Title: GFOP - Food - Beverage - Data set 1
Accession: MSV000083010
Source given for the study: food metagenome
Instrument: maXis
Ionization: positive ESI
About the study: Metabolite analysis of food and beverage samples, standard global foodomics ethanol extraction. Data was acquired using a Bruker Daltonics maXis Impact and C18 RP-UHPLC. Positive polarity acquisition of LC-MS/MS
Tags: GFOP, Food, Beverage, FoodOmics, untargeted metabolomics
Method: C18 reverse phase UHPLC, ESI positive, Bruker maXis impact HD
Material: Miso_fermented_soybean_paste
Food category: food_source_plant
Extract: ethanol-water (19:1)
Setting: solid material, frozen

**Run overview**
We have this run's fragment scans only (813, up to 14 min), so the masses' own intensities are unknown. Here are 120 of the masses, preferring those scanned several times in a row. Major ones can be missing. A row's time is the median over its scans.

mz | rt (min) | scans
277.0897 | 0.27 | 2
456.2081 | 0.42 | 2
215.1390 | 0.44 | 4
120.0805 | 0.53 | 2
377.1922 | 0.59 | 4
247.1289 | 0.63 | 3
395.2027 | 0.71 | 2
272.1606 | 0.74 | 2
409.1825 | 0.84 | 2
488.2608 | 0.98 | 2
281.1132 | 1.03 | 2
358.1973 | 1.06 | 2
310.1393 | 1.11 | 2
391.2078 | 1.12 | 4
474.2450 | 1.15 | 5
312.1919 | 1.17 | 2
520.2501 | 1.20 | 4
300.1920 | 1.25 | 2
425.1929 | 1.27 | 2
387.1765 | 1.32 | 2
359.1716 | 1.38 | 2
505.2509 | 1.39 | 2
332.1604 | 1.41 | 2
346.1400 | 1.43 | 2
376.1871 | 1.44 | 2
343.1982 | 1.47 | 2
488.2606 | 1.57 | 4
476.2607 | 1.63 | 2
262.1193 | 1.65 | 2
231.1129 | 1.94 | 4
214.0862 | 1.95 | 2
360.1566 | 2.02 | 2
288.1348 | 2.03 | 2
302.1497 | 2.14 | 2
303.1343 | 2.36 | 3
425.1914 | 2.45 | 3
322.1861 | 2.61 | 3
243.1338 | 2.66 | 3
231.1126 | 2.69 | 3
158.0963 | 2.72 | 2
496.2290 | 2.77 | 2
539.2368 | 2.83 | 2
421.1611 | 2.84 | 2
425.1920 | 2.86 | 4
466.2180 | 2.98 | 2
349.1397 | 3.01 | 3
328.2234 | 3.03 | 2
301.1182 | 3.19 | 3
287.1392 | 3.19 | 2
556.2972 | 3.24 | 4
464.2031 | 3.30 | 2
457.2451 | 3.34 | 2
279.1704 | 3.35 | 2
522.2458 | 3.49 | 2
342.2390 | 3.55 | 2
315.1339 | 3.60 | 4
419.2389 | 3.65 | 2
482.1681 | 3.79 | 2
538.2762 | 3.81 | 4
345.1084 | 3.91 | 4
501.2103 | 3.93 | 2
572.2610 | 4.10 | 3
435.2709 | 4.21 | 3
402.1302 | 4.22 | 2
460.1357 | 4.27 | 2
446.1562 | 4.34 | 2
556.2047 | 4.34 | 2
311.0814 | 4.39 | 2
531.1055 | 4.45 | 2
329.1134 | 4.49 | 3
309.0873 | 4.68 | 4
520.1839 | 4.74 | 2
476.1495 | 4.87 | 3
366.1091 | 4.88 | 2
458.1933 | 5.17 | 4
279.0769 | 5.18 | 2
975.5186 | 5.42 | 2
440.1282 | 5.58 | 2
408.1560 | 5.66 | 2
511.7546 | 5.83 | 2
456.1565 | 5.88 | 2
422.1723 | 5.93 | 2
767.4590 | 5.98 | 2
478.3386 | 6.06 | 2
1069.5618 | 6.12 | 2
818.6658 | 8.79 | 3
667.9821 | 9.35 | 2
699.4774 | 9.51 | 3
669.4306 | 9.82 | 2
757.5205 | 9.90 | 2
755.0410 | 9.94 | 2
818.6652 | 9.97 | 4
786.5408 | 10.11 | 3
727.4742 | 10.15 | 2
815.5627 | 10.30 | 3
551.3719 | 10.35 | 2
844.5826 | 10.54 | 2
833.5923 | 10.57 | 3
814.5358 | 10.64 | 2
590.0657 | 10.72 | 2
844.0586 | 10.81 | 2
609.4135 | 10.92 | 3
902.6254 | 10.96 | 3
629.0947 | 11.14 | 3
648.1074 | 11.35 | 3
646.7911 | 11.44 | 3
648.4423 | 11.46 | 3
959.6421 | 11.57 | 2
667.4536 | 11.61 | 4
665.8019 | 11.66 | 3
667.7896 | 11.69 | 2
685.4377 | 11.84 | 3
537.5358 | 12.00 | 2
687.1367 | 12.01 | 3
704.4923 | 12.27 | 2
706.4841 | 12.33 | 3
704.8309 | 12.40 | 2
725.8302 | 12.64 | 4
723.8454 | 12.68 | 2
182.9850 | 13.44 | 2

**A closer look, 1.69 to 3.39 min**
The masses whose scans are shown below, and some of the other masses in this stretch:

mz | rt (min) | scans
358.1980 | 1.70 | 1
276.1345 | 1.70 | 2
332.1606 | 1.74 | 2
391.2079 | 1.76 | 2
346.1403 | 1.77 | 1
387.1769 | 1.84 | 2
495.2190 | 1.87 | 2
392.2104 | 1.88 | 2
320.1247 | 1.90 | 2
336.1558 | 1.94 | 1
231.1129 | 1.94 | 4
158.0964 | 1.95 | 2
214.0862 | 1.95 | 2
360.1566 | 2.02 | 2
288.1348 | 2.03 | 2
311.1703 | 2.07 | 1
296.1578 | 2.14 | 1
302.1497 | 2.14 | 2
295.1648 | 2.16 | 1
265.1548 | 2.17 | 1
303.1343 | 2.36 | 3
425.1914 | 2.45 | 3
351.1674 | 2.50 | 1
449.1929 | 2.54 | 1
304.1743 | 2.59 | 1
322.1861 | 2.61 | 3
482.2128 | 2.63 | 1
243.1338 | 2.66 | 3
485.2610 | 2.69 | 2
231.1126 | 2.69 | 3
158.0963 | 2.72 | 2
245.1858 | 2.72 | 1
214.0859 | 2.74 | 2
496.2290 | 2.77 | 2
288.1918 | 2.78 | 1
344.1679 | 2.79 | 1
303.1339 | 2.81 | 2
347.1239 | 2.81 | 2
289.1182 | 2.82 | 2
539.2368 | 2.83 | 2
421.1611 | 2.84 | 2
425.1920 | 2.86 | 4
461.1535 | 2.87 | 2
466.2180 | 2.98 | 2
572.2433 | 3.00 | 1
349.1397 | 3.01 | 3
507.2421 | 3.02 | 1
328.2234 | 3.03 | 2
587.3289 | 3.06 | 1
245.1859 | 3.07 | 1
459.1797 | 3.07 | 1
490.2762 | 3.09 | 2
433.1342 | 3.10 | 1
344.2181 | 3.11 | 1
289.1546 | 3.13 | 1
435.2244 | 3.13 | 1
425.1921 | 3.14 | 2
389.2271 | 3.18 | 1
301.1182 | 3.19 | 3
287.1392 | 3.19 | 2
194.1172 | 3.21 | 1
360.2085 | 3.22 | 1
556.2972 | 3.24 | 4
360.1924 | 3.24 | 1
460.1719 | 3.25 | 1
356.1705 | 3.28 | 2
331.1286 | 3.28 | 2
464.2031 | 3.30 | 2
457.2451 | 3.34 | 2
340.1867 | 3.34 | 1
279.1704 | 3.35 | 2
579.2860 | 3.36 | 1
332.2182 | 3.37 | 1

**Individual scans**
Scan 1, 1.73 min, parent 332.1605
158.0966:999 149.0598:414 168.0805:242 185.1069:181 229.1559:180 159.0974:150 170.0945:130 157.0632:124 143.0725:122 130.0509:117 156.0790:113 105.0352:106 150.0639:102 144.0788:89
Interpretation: Likely formula C17H21N3O4 ([M+H]+, ion C17H22N3O4+).
Candidates for C17H21N3O4 [M+H]+, with the chance of each:
CC1NC(C(=O)NC(C(=O)O)C(C)O)Cc2c1[nH]c1ccccc21 (in silico), p=20%
not listed, p=80%
Fragment ions:
185.1069 C12H13N2+
168.0805 C12H10N+
158.0966 C11H12N+
157.0632 C9H7N3+•
149.0598 C9H9O2+
143.0725 C10H9N+•

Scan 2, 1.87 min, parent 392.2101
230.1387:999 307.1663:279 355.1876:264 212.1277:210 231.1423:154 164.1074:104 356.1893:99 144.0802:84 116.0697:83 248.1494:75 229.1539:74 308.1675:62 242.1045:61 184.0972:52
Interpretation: Small ions: 144.0802 C10H10N+. Formula candidates: C18H34NO6S+, score 0.45.

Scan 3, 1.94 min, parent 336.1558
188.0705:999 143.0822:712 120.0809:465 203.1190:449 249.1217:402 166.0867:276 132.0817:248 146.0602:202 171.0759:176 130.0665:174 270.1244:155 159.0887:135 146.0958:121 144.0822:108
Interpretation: Likely formula C16H21N3O5 ([M+H]+, ion C16H22N3O5+).
Candidates for C16H21N3O5 [M+H]+, with the chance of each:
CC=C(NC(=O)C(N)CO)C(=O)NC(Cc1ccccc1)C(=O)O (in silico), p=10%
not listed, p=90%
Fragment ions:
270.1244 C15H16N3O2+
188.0705 C11H10NO2+
171.0759 C7H11N2O3+
166.0867 C9H12NO2+
146.0958 C10H12N+
146.0602 C9H8NO+
143.0822 C6H11N2O2+
120.0809 C8H10N+

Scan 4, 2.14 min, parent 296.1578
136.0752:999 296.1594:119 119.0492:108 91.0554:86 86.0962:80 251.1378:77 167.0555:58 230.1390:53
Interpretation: Small ions: 86.0962 C5H12N+.

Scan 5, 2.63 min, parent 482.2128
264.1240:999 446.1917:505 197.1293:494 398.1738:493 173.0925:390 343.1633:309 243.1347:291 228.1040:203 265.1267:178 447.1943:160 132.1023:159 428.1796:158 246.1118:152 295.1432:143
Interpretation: Mass differences fit 2 H2O to 446.1917, 3 H2O to 428.1796.

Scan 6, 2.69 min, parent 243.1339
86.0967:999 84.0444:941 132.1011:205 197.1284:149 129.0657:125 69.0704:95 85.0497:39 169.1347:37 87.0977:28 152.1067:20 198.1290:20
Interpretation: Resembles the [M+H]+ spectrum of Pyroglutamylvaline (CC(C)C(NC(=O)C1CCC(=O)N1)C(=O)O, m/z 229.1183); the precursor differs by +CH2. Ion C11H19N2O4+, neutral C11H18N2O4. Likely change: one more CH2 (methylated form or homolog). The scaffold is a hypothesis.
Fragment ions:
197.1284 C10H17N2O2+
152.1067 C9H14NO+
132.1011 C6H14NO2+
129.0657 C5H9N2O2+
86.0967 C5H12N+
84.0444 C4H6NO+
69.0704 C5H9+

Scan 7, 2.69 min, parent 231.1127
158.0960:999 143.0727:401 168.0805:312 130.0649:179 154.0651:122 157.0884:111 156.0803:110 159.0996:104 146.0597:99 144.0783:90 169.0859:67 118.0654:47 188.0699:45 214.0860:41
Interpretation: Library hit: Tetrahydroharman-3-carboxylic acid; C13H14N2O2; [M+H]+; CC1NC(C(=O)O)Cc2c1[nH]c1ccccc21. (Harmala alkaloids).
Fragment ions:
214.0860 C13H12NO2+
188.0699 C11H10NO2+
168.0805 C12H10N+
158.0960 C11H12N+
157.0884 C11H11N+•
156.0803 C11H10N+
154.0651 C11H8N+
146.0597 C9H8NO+
143.0727 C10H9N+•
130.0649 C9H8N+ indolylmethyl (quinolinium)
118.0654 C8H8N+

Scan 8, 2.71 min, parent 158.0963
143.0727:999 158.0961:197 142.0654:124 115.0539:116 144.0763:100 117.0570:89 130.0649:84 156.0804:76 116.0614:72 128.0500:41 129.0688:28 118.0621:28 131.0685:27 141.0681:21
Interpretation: Ion formula C11H12N+; adduct and structure open. Possibly formed in the source.
Fragment ions:
158.0961 C11H12N+ (precursor)
143.0727 C10H9N+•
142.0654 C10H8N+
130.0649 C9H8N+
128.0500 C9H6N+
115.0539 C9H7+

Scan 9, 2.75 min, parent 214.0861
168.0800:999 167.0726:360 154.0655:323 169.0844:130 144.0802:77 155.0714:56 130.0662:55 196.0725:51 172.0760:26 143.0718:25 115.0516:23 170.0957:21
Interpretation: Comes out with scan 7, and the two masses fit one molecule, C13H14N2O2, as [M+H]+ there and [M+H-NH3]+ here. That would make the ion C13H12NO2+.
Fragment ions:
168.0800 C12H10N+
167.0726 C12H9N+•
154.0655 C11H8N+
144.0802 C10H10N+

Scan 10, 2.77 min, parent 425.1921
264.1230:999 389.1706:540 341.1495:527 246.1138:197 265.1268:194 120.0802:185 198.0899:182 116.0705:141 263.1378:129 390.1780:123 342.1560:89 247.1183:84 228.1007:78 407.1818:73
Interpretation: Likely formula C20H28N2O8 ([M+H]+, ion C20H29N2O8+). Class: Carboxylic acids and derivatives.
Candidates for C20H28N2O8 [M+H]+, with the chance of each:
O=C(CNC(Cc1ccccc1)C(=O)N1CCCC1C(=O)O)C(O)C(O)C(O)CO (in silico), p=19%
O=C(O)C1CCCN1C(=O)C(Cc1ccccc1)NCC1(O)OC(CO)C(O)C1O (in silico), p=4%
not listed, p=77%
Fragment ions:
407.1818 C20H27N2O7+
390.1780 C20H26N2O6+•
389.1706 C20H25N2O6+
341.1495 C19H21N2O4+
264.1230 C14H18NO4+
263.1378 C14H19N2O3+
228.1007 C14H14NO2+
120.0802 C8H10N+
116.0705 C5H10NO2+

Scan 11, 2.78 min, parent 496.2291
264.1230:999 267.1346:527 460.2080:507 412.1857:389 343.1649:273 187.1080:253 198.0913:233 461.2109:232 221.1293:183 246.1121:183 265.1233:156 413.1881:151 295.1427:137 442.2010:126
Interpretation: Tentative composition C23H34N3O9+.
Fragment ions:
460.2080 C23H30N3O7+
412.1857 C22H26N3O5+
343.1649 C19H23N2O4+
267.1346 C13H19N2O4+
264.1230 C14H18NO4+
246.1121 C14H16NO3+
198.0913 C13H12NO+
187.1080 C8H15N2O3+

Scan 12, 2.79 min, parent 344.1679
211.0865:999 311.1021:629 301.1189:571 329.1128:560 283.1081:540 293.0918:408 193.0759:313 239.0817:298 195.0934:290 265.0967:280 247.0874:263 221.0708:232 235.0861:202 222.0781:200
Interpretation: Ion formula C14H27NNaO7+; adduct and structure open. This ion alone may not settle the call. Some main peaks are unassigned, so the spectrum may be mixed.

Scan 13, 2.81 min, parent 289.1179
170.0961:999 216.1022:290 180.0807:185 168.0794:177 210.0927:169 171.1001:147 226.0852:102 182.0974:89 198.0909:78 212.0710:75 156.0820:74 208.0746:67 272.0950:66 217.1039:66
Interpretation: Likely formula C15H16N2O4 ([M+H]+, ion C15H17N2O4+).
Candidates for C15H16N2O4 [M+H]+, with the chance of each:
O=C(O)CCC1NC(C(=O)O)Cc2c1[nH]c1ccccc21, p=49%
O=C(O)CCC1(C(=O)O)NCCc2c1[nH]c1ccccc21, p=9%
not listed, p=42%
Fragment ions:
226.0852 C14H12NO2+
216.1022 C13H14NO2+
212.0710 C13H10NO2+
208.0746 C14H10NO+
198.0909 C13H12NO+
180.0807 C13H10N+
170.0961 C12H12N+

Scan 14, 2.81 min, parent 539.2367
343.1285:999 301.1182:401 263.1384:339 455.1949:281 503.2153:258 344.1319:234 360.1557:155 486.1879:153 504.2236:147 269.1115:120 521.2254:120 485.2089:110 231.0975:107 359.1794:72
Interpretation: Mass differences fit H2O to 521.2254, 2 H2O to 503.2153.

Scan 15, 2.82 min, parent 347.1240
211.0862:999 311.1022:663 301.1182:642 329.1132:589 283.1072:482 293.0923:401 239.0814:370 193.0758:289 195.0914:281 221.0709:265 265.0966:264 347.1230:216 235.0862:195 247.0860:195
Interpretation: Likely formula C17H18N2O6 ([M+H]+, ion C17H19N2O6+).
Candidates for C17H18N2O6 [M+H]+, with the chance of each:
O=C(O)c1cc2c([nH]c3ccccc32)c(C(O)CC(O)C(O)CO)n1 (in silico), p=14%
not listed, p=86%
Fragment ions:
347.1230 C17H19N2O6+ (precursor)
329.1132 C17H17N2O5+
311.1022 C17H15N2O4+
301.1182 C16H17N2O4+
293.0923 C17H13N2O3+
283.1072 C16H15N2O3+
265.0966 C16H13N2O2+
247.0860 C16H11N2O+
239.0814 C14H11N2O2+
235.0862 C15H11N2O+
221.0709 C14H9N2O+
211.0862 C13H11N2O+
195.0914 C13H11N2+
193.0758 C13H9N2+

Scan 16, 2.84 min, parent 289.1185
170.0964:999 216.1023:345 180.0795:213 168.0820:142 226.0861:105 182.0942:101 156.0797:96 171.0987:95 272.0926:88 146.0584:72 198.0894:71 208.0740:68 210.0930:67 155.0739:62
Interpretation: Tentative composition C15H17N2O4+. This spectrum alone may not be enough to confirm it.
Candidates for C15H16N2O4 [M+H]+, with the chance of each:
O=C(O)CCC1NC(C(=O)O)Cc2c1[nH]c1ccccc21, p=35%
O=C(O)CCC1(C(=O)O)NCCc2c1[nH]c1ccccc21, p=6%
not listed, p=59%
Fragment ions:
226.0861 C14H12NO2+
216.1023 C13H14NO2+
182.0942 C10H14O3+•
170.0964 C12H12N+
156.0797 C11H10N+

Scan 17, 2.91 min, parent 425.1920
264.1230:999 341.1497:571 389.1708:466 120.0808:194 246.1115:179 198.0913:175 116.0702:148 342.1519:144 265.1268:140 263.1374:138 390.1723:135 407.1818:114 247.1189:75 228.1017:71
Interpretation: Likely formula C20H28N2O8 ([M+H]+, ion C20H29N2O8+). Class: Carboxylic acids and derivatives.
Candidates for C20H28N2O8 [M+H]+, with the chance of each:
O=C(CNC(Cc1ccccc1)C(=O)N1CCCC1C(=O)O)C(O)C(O)C(O)CO (in silico), p=19%
O=C(O)C1CCCN1C(=O)C(Cc1ccccc1)NCC1(O)OC(CO)C(O)C1O (in silico), p=4%
not listed, p=77%
Fragment ions:
407.1818 C20H27N2O7+
389.1708 C20H25N2O6+
341.1497 C19H21N2O4+
264.1230 C14H18NO4+
246.1115 C14H16NO3+
228.1017 C14H14NO2+
198.0913 C13H12NO+
120.0808 C8H10N+
116.0702 C5H10NO2+

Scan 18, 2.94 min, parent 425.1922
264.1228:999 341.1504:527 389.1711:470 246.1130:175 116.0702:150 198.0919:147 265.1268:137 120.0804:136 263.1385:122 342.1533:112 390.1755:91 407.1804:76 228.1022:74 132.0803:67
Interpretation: Likely formula C20H28N2O8 ([M+H]+, ion C20H29N2O8+). Class: Carboxylic acids and derivatives.
Candidates for C20H28N2O8 [M+H]+, with the chance of each:
O=C(CNC(Cc1ccccc1)C(=O)N1CCCC1C(=O)O)C(O)C(O)C(O)CO (in silico), p=19%
O=C(O)C1CCCN1C(=O)C(Cc1ccccc1)NCC1(O)OC(CO)C(O)C1O (in silico), p=4%
not listed, p=77%
Fragment ions:
407.1804 C20H27N2O7+
389.1711 C20H25N2O6+
264.1228 C14H18NO4+
263.1385 C14H19N2O3+
246.1130 C14H16NO3+
228.1022 C14H14NO2+
198.0919 C13H12NO+
132.0803 C9H10N+
120.0804 C8H10N+
116.0702 C5H10NO2+

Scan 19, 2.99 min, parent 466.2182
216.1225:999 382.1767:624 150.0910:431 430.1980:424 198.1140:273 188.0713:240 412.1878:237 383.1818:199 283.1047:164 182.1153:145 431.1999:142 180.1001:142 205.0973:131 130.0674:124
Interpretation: Likely formula C22H31N3O8 ([M+H]+, ion C22H32N3O8+). Class: Carboxylic acids and derivatives.
Candidates for C22H31N3O8 [M+H]+, with the chance of each:
CC(C)C(NCC(=O)C(O)C(O)C(O)CO)C(=O)NC(Cc1c[nH]c2ccccc12)C(=O)O (in silico), p=12%
CC(C)C(NCC1(O)OC(CO)C(O)C1O)C(=O)NC(Cc1c[nH]c2ccccc12)C(=O)O (in silico), p=7%
not listed, p=81%
Fragment ions:
430.1980 C22H28N3O6+
382.1767 C21H24N3O4+
283.1047 C13H17NO6+•
216.1225 C10H18NO4+
205.0973 C11H13N2O2+
198.1140 C13H14N2+•
188.0713 C11H10NO2+
150.0910 C9H12NO+

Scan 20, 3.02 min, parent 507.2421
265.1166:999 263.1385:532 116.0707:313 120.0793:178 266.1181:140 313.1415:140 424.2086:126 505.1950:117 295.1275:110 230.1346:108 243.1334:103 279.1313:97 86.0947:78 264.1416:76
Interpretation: Tentative composition C22H36N4NaO8+. This scan alone may not settle the call.

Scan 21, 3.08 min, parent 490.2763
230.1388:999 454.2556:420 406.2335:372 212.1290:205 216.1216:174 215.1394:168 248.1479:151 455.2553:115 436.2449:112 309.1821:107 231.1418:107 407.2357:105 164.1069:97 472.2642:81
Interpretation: Likely formula C22H39N3O9 ([M+H]+, ion C22H40N3O9+). Class: Carboxylic acids and derivatives.
Fragment ions:
472.2642 C22H38N3O8+
454.2556 C22H36N3O7+
436.2449 C22H34N3O6+
406.2335 C21H32N3O5+
230.1388 C11H20NO4+
215.1394 C10H19N2O3+
164.1069 C10H14NO+

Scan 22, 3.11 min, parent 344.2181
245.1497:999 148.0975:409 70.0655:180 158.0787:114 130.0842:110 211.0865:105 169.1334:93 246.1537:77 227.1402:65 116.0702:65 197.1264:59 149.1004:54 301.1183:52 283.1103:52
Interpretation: Likely formula C16H29N3O5 ([M+H]+, ion C16H30N3O5+). Class: Carboxylic acids and derivatives.
Fragment ions:
245.1497 C11H21N2O4+
169.1334 C9H17N2O+
148.0975 C6H14NO3+
116.0702 C5H10NO2+
70.0655 C4H8N+

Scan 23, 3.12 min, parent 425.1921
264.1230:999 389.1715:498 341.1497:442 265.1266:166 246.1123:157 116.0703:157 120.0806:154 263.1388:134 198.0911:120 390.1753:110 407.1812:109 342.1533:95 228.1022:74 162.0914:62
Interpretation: Likely formula C20H28N2O8 ([M+H]+, ion C20H29N2O8+). Class: Carboxylic acids and derivatives.
Candidates for C20H28N2O8 [M+H]+, with the chance of each:
O=C(CNC(Cc1ccccc1)C(=O)N1CCCC1C(=O)O)C(O)C(O)C(O)CO (in silico), p=19%
O=C(O)C1CCCN1C(=O)C(Cc1ccccc1)NCC1(O)OC(CO)C(O)C1O (in silico), p=4%
not listed, p=77%
Fragment ions:
407.1812 C20H27N2O7+
341.1497 C19H21N2O4+
264.1230 C14H18NO4+
263.1388 C14H19N2O3+
246.1123 C14H16NO3+
228.1022 C14H14NO2+
198.0911 C13H12NO+
162.0914 C10H12NO+
120.0806 C8H10N+
116.0703 C5H10NO2+

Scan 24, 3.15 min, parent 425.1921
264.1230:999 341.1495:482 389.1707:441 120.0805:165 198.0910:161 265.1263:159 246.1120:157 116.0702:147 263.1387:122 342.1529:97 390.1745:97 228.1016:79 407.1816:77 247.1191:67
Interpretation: Likely formula C20H28N2O8 ([M+H]+, ion C20H29N2O8+). Class: Carboxylic acids and derivatives.
Candidates for C20H28N2O8 [M+H]+, with the chance of each:
O=C(CNC(Cc1ccccc1)C(=O)N1CCCC1C(=O)O)C(O)C(O)C(O)CO (in silico), p=19%
O=C(O)C1CCCN1C(=O)C(Cc1ccccc1)NCC1(O)OC(CO)C(O)C1O (in silico), p=4%
not listed, p=77%
Fragment ions:
407.1816 C20H27N2O7+
389.1707 C20H25N2O6+
341.1495 C19H21N2O4+
264.1230 C14H18NO4+
263.1387 C14H19N2O3+
246.1120 C14H16NO3+
228.1016 C14H14NO2+
198.0910 C13H12NO+
120.0805 C8H10N+
116.0702 C5H10NO2+

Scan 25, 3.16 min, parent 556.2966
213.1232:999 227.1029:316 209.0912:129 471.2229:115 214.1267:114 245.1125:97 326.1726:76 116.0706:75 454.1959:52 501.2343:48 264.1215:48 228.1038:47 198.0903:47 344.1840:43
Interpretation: Likely formula C25H41N5O9 ([M+H]+, ion C25H42N5O9+). This scan alone may not settle the call.
Candidates for C25H41N5O9 [M+H]+, with the chance of each:
CC(=O)NC(C(=O)NC(C(=O)NC(C(=O)N1CCCC1C(=O)N1CCCC1C(=O)O)C(C)C)C(C)O)C(C)O (in silico), p=17%
not listed, p=83%
Fragment ions:
471.2229 C24H31N4O6+
245.1125 C10H17N2O5+
227.1029 C10H15N2O4+
213.1232 C10H17N2O3+
209.0912 C10H13N2O3+
198.0903 C13H12NO+
116.0706 C5H10NO2+

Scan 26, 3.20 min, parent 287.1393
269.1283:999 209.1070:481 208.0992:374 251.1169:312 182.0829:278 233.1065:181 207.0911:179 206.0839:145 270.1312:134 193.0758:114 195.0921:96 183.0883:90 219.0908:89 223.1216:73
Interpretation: Likely formula C16H18N2O3 ([M+H]+, ion C16H19N2O3+). Class: Harmala alkaloids.
Candidates for C16H18N2O3 [M+H]+, with the chance of each:
5-(9H-pyrido[3,4-b]indol-1-yl)pentane-1,2,5-triol, OCC(O)CCC(O)c1nccc2c1[nH]c1ccccc12 (in silico), p=7%
CC(C(O)CO)C(O)c1nccc2c1[nH]c1ccccc12 (in silico), p=5%
OCC(O)C(O)CCc1nccc2c1[nH]c1ccccc12 (in silico), p=3%
not listed, p=85%
Fragment ions:
269.1283 C16H17N2O2+
251.1169 C16H15N2O+
233.1065 C16H13N2+
219.0908 C15H11N2+
209.1070 C14H13N2+
208.0992 C14H12N2+•
207.0911 C14H11N2+
206.0839 C14H10N2+•
195.0921 C13H11N2+
193.0758 C13H9N2+
182.0829 C12H10N2+•

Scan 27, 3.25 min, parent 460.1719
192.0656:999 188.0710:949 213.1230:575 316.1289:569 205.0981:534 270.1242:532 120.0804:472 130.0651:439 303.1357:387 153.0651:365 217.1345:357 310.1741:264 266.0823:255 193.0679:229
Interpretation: Small ions: 130.0651 C9H8N+, 120.0804 C8H10N+.

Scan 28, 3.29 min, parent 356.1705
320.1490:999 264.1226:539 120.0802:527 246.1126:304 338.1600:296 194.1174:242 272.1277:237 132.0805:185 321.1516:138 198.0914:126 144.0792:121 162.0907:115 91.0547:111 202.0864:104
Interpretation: Likely formula C17H25NO7 ([M+H]+, ion C17H26NO7+). Class: Carboxylic acids and derivatives.
Fragment ions:
338.1600 C17H24NO6+
320.1490 C17H22NO5+
272.1277 C16H18NO3+
264.1226 C14H18NO4+
246.1126 C14H16NO3+
194.1174 C11H16NO2+
162.0907 C10H12NO+
132.0805 C9H10N+
120.0802 C8H10N+
91.0547 C7H7+

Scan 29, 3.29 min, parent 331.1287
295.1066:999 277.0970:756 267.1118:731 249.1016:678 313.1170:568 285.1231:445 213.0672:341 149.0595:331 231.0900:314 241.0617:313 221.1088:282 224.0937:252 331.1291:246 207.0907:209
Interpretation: Likely formula C17H18N2O5 ([M+H]+, ion C17H19N2O5+). Class: Harmala alkaloids.
Fragment ions:
331.1291 C17H19N2O5+ (precursor)
313.1170 C17H17N2O4+
295.1066 C17H15N2O3+
285.1231 C16H17N2O3+
277.0970 C17H13N2O2+
267.1118 C16H15N2O2+
249.1016 C16H13N2O+
224.0937 C14H12N2O+•
207.0907 C14H11N2+
149.0595 C9H9O2+

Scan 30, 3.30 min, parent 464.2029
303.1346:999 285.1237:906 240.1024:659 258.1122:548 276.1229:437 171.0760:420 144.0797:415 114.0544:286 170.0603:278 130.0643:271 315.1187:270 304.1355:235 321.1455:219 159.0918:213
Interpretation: Likely formula C22H29N3O8 ([M+H]+, ion C22H30N3O8+).
Candidates for C22H29N3O8 [M+H]+, with the chance of each:
O=C(CNC(Cc1c[nH]c2ccccc12)C(=O)N1CCCC1C(=O)O)C(O)C(O)C(O)CO (in silico), p=8%
NC(Cc1cn(C2OC(CO)C(O)C(O)C2O)c2ccccc12)C(=O)N1CCCC1C(=O)O (in silico), p=3%
not listed, p=89%
Fragment ions:
315.1187 C13H19N2O7+
285.1237 C16H17N2O3+
276.1229 C15H18NO4+
258.1122 C15H16NO3+
240.1024 C15H14NO2+
171.0760 C7H11N2O3+
170.0603 C11H8NO+
159.0918 C10H11N2+
144.0797 C10H10N+
130.0643 C9H8N+
114.0544 C5H8NO2+

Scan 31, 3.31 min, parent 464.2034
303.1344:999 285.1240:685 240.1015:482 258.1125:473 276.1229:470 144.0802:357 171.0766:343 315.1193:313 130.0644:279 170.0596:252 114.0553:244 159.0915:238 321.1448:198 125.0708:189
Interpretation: Likely formula C22H29N3O8 ([M+H]+, ion C22H30N3O8+).
Candidates for C22H29N3O8 [M+H]+, with the chance of each:
O=C(CNC(Cc1c[nH]c2ccccc12)C(=O)N1CCCC1C(=O)O)C(O)C(O)C(O)CO (in silico), p=8%
NC(Cc1cn(C2OC(CO)C(O)C(O)C2O)c2ccccc12)C(=O)N1CCCC1C(=O)O (in silico), p=3%
not listed, p=89%
Fragment ions:
321.1448 C16H21N2O5+
315.1193 C13H19N2O7+
303.1344 C16H19N2O4+
285.1240 C16H17N2O3+
276.1229 C15H18NO4+
258.1125 C15H16NO3+
240.1015 C15H14NO2+
171.0766 C7H11N2O3+
170.0596 C11H8NO+
159.0915 C10H11N2+
144.0802 C10H10N+
130.0644 C9H8N+
125.0708 C6H9N2O+
114.0553 C5H8NO2+

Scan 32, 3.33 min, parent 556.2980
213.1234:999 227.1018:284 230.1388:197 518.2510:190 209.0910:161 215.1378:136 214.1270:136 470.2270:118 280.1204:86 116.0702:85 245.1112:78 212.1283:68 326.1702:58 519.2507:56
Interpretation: Likely formula C25H41N5O9 ([M+H]+, ion C25H42N5O9+).
Candidates for C25H41N5O9 [M+H]+, with the chance of each:
CC(=O)NC(C(=O)NC(C(=O)NC(C(=O)N1CCCC1C(=O)N1CCCC1C(=O)O)C(C)C)C(C)O)C(C)O (in silico), p=21%
not listed, p=79%
Fragment ions:
326.1702 C15H24N3O5+
227.1018 C10H15N2O4+
213.1234 C10H17N2O3+
212.1283 C11H18NO3+
209.0910 C10H13N2O3+
116.0702 C5H10NO2+

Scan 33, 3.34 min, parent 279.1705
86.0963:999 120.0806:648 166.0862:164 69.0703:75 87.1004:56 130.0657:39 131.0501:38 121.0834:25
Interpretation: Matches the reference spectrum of H-Leu-Phe-OH. Formula C15H22N2O3, ion [M+H]+, structure CC(C)CC(N)C(=O)NC(Cc1ccccc1)C(=O)O. Stereochemistry is not determined. Belongs to Organic acids and derivatives > Carboxylic acids and derivatives.
Fragment ions:
166.0862 C9H12NO2+
120.0806 C8H10N+
86.0963 C5H12N+
69.0703 C5H9+

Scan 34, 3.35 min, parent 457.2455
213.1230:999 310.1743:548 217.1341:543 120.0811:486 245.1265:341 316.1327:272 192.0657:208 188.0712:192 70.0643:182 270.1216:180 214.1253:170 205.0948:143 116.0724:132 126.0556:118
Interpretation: Likely formula C24H32N4O5 ([M+H]+, ion C24H33N4O5+). Class: Polypeptides.
Candidates for C24H32N4O5 [M+H]+, with the chance of each:
NC(Cc1ccccc1)C(=O)N1CCCC1C(=O)N1CCCC1C(=O)N1CCCC1C(=O)O (in silico), p=22%
not listed, p=78%
Fragment ions:
316.1327 C21H18NO2+
270.1216 C12H18N2O5+•
217.1341 C13H17N2O+
213.1230 C10H17N2O3+
192.0657 C10H10NO3+
188.0712 C11H10NO2+
126.0556 C6H8NO2+
120.0811 C8H10N+
70.0643 C4H8N+

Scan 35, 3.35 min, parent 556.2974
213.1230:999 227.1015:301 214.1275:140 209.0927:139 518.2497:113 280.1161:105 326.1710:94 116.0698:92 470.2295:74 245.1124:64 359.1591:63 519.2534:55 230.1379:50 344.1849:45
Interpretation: Likely formula C25H41N5O9 ([M+H]+, ion C25H42N5O9+).
Candidates for C25H41N5O9 [M+H]+, with the chance of each:
CC(=O)NC(C(=O)NC(C(=O)NC(C(=O)N1CCCC1C(=O)N1CCCC1C(=O)O)C(C)C)C(C)O)C(C)O (in silico), p=21%
not listed, p=79%
Fragment ions:
344.1849 C20H26NO4+
326.1710 C15H24N3O5+
280.1161 C12H16N4O4+•
245.1124 C10H17N2O5+
230.1379 C11H20NO4+
227.1015 C10H15N2O4+
213.1230 C10H17N2O3+
209.0927 C10H13N2O3+
116.0698 C5H10NO2+

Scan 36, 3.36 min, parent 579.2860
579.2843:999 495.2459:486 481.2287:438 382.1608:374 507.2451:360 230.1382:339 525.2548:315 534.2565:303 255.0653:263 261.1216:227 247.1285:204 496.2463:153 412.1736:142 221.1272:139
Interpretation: Mass differences fit 3 H2O to 525.2548.

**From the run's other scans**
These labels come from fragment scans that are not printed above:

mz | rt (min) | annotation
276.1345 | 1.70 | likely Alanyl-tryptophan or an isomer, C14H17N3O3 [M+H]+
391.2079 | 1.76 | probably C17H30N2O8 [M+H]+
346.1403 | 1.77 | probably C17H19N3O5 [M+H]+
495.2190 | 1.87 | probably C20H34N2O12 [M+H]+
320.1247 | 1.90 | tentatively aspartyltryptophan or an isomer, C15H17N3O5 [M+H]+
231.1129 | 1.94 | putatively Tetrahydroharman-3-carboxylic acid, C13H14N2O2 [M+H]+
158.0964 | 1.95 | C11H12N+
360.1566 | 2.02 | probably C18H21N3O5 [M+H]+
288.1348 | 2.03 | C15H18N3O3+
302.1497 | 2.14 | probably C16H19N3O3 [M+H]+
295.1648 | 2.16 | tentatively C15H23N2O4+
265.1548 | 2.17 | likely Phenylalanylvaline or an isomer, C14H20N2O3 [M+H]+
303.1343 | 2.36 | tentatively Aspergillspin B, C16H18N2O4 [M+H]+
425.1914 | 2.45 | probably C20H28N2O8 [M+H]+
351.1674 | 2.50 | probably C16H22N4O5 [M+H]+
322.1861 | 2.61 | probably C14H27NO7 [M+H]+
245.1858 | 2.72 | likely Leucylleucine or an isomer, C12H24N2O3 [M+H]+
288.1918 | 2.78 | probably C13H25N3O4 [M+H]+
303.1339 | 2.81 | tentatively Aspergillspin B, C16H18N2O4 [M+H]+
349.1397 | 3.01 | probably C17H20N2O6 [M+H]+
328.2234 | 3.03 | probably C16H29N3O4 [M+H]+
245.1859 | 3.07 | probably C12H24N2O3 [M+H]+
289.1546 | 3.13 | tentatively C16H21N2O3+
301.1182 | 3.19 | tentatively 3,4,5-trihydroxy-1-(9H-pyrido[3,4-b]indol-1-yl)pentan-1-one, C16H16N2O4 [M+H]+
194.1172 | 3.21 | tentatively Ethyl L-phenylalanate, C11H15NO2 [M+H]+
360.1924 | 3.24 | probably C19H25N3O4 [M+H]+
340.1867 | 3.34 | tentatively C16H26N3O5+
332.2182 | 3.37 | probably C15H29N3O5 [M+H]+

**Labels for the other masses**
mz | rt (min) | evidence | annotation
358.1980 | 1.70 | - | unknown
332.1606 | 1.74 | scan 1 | probably C17H21N3O4 [M+H]+
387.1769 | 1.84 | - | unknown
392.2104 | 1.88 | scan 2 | unknown
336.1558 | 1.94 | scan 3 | probably C16H21N3O5 [M+H]+
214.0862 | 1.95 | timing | probably [M+H-NH3]+ of the molecule that gives 231.1129 (putatively Tetrahydroharman-3-carboxylic acid)
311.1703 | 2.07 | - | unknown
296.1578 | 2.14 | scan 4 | unknown
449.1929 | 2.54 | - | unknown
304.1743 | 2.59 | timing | probably [M+H-H2O]+ of the molecule that gives 322.1861 (C14H27NO7)
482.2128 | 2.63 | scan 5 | unknown
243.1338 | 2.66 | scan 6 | probably C11H18N2O4 [M+H]+
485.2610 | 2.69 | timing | probably [2M+H]+ of the molecule that gives 243.1338 (C11H18N2O4)
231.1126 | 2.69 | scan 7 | putatively Tetrahydroharman-3-carboxylic acid, C13H14N2O2 [M+H]+
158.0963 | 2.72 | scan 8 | C11H12N+
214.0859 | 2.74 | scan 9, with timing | probably [M+H-NH3]+ of the molecule that gives 231.1126 (putatively Tetrahydroharman-3-carboxylic acid)
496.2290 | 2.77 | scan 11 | tentatively C23H34N3O9+
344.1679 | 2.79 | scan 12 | probably C14H27NNaO7+ (the spectrum may be mixed)
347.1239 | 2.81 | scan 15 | probably C17H18N2O6 [M+H]+
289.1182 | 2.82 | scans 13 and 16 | probably C15H16N2O4 [M+H]+
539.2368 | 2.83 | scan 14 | unknown
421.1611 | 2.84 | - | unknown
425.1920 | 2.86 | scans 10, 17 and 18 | probably C20H28N2O8 [M+H]+
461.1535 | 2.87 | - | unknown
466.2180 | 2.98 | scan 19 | probably C22H31N3O8 [M+H]+
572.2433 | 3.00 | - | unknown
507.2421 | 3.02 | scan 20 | tentatively C22H36N4NaO8+
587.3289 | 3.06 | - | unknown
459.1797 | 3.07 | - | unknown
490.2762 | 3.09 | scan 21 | probably C22H39N3O9 [M+H]+
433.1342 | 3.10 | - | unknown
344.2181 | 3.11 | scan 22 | probably C16H29N3O5 [M+H]+
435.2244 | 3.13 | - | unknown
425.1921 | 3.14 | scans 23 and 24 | probably C20H28N2O8 [M+H]+
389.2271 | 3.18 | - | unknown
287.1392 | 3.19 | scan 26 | probably C16H18N2O3 [M+H]+
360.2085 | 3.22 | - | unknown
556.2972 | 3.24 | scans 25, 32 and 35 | probably C25H41N5O9 [M+H]+
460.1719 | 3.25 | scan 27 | unknown
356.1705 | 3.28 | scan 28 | probably C17H25NO7 [M+H]+
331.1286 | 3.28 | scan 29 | probably C17H18N2O5 [M+H]+
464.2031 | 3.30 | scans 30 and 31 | probably C22H29N3O8 [M+H]+
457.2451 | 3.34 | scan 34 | probably C24H32N4O5 [M+H]+
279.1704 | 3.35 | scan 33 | putatively H-Leu-Phe-OH or an isomer, C15H22N2O3 [M+H]+
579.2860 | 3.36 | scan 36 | unknown

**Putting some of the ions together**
- At 1.94 min, 2 masses probably come from one molecule, putatively Tetrahydroharman-3-carboxylic acid (C13H14N2O2): 231.1129 [M+H]+ and 214.0862 [M+H-NH3]+.
- At 2.61 min, 2 masses probably come from one molecule, C14H27NO7: 322.1861 [M+H]+ and 304.1743 [M+H-H2O]+.
- At 2.66 min, 2 masses probably come from one molecule, C11H18N2O4: 243.1338 [M+H]+ and 485.2610 [2M+H]+.
- At 2.69 min, 2 masses probably come from one molecule, putatively Tetrahydroharman-3-carboxylic acid (C13H14N2O2): 231.1126 [M+H]+ and 214.0859 [M+H-NH3]+.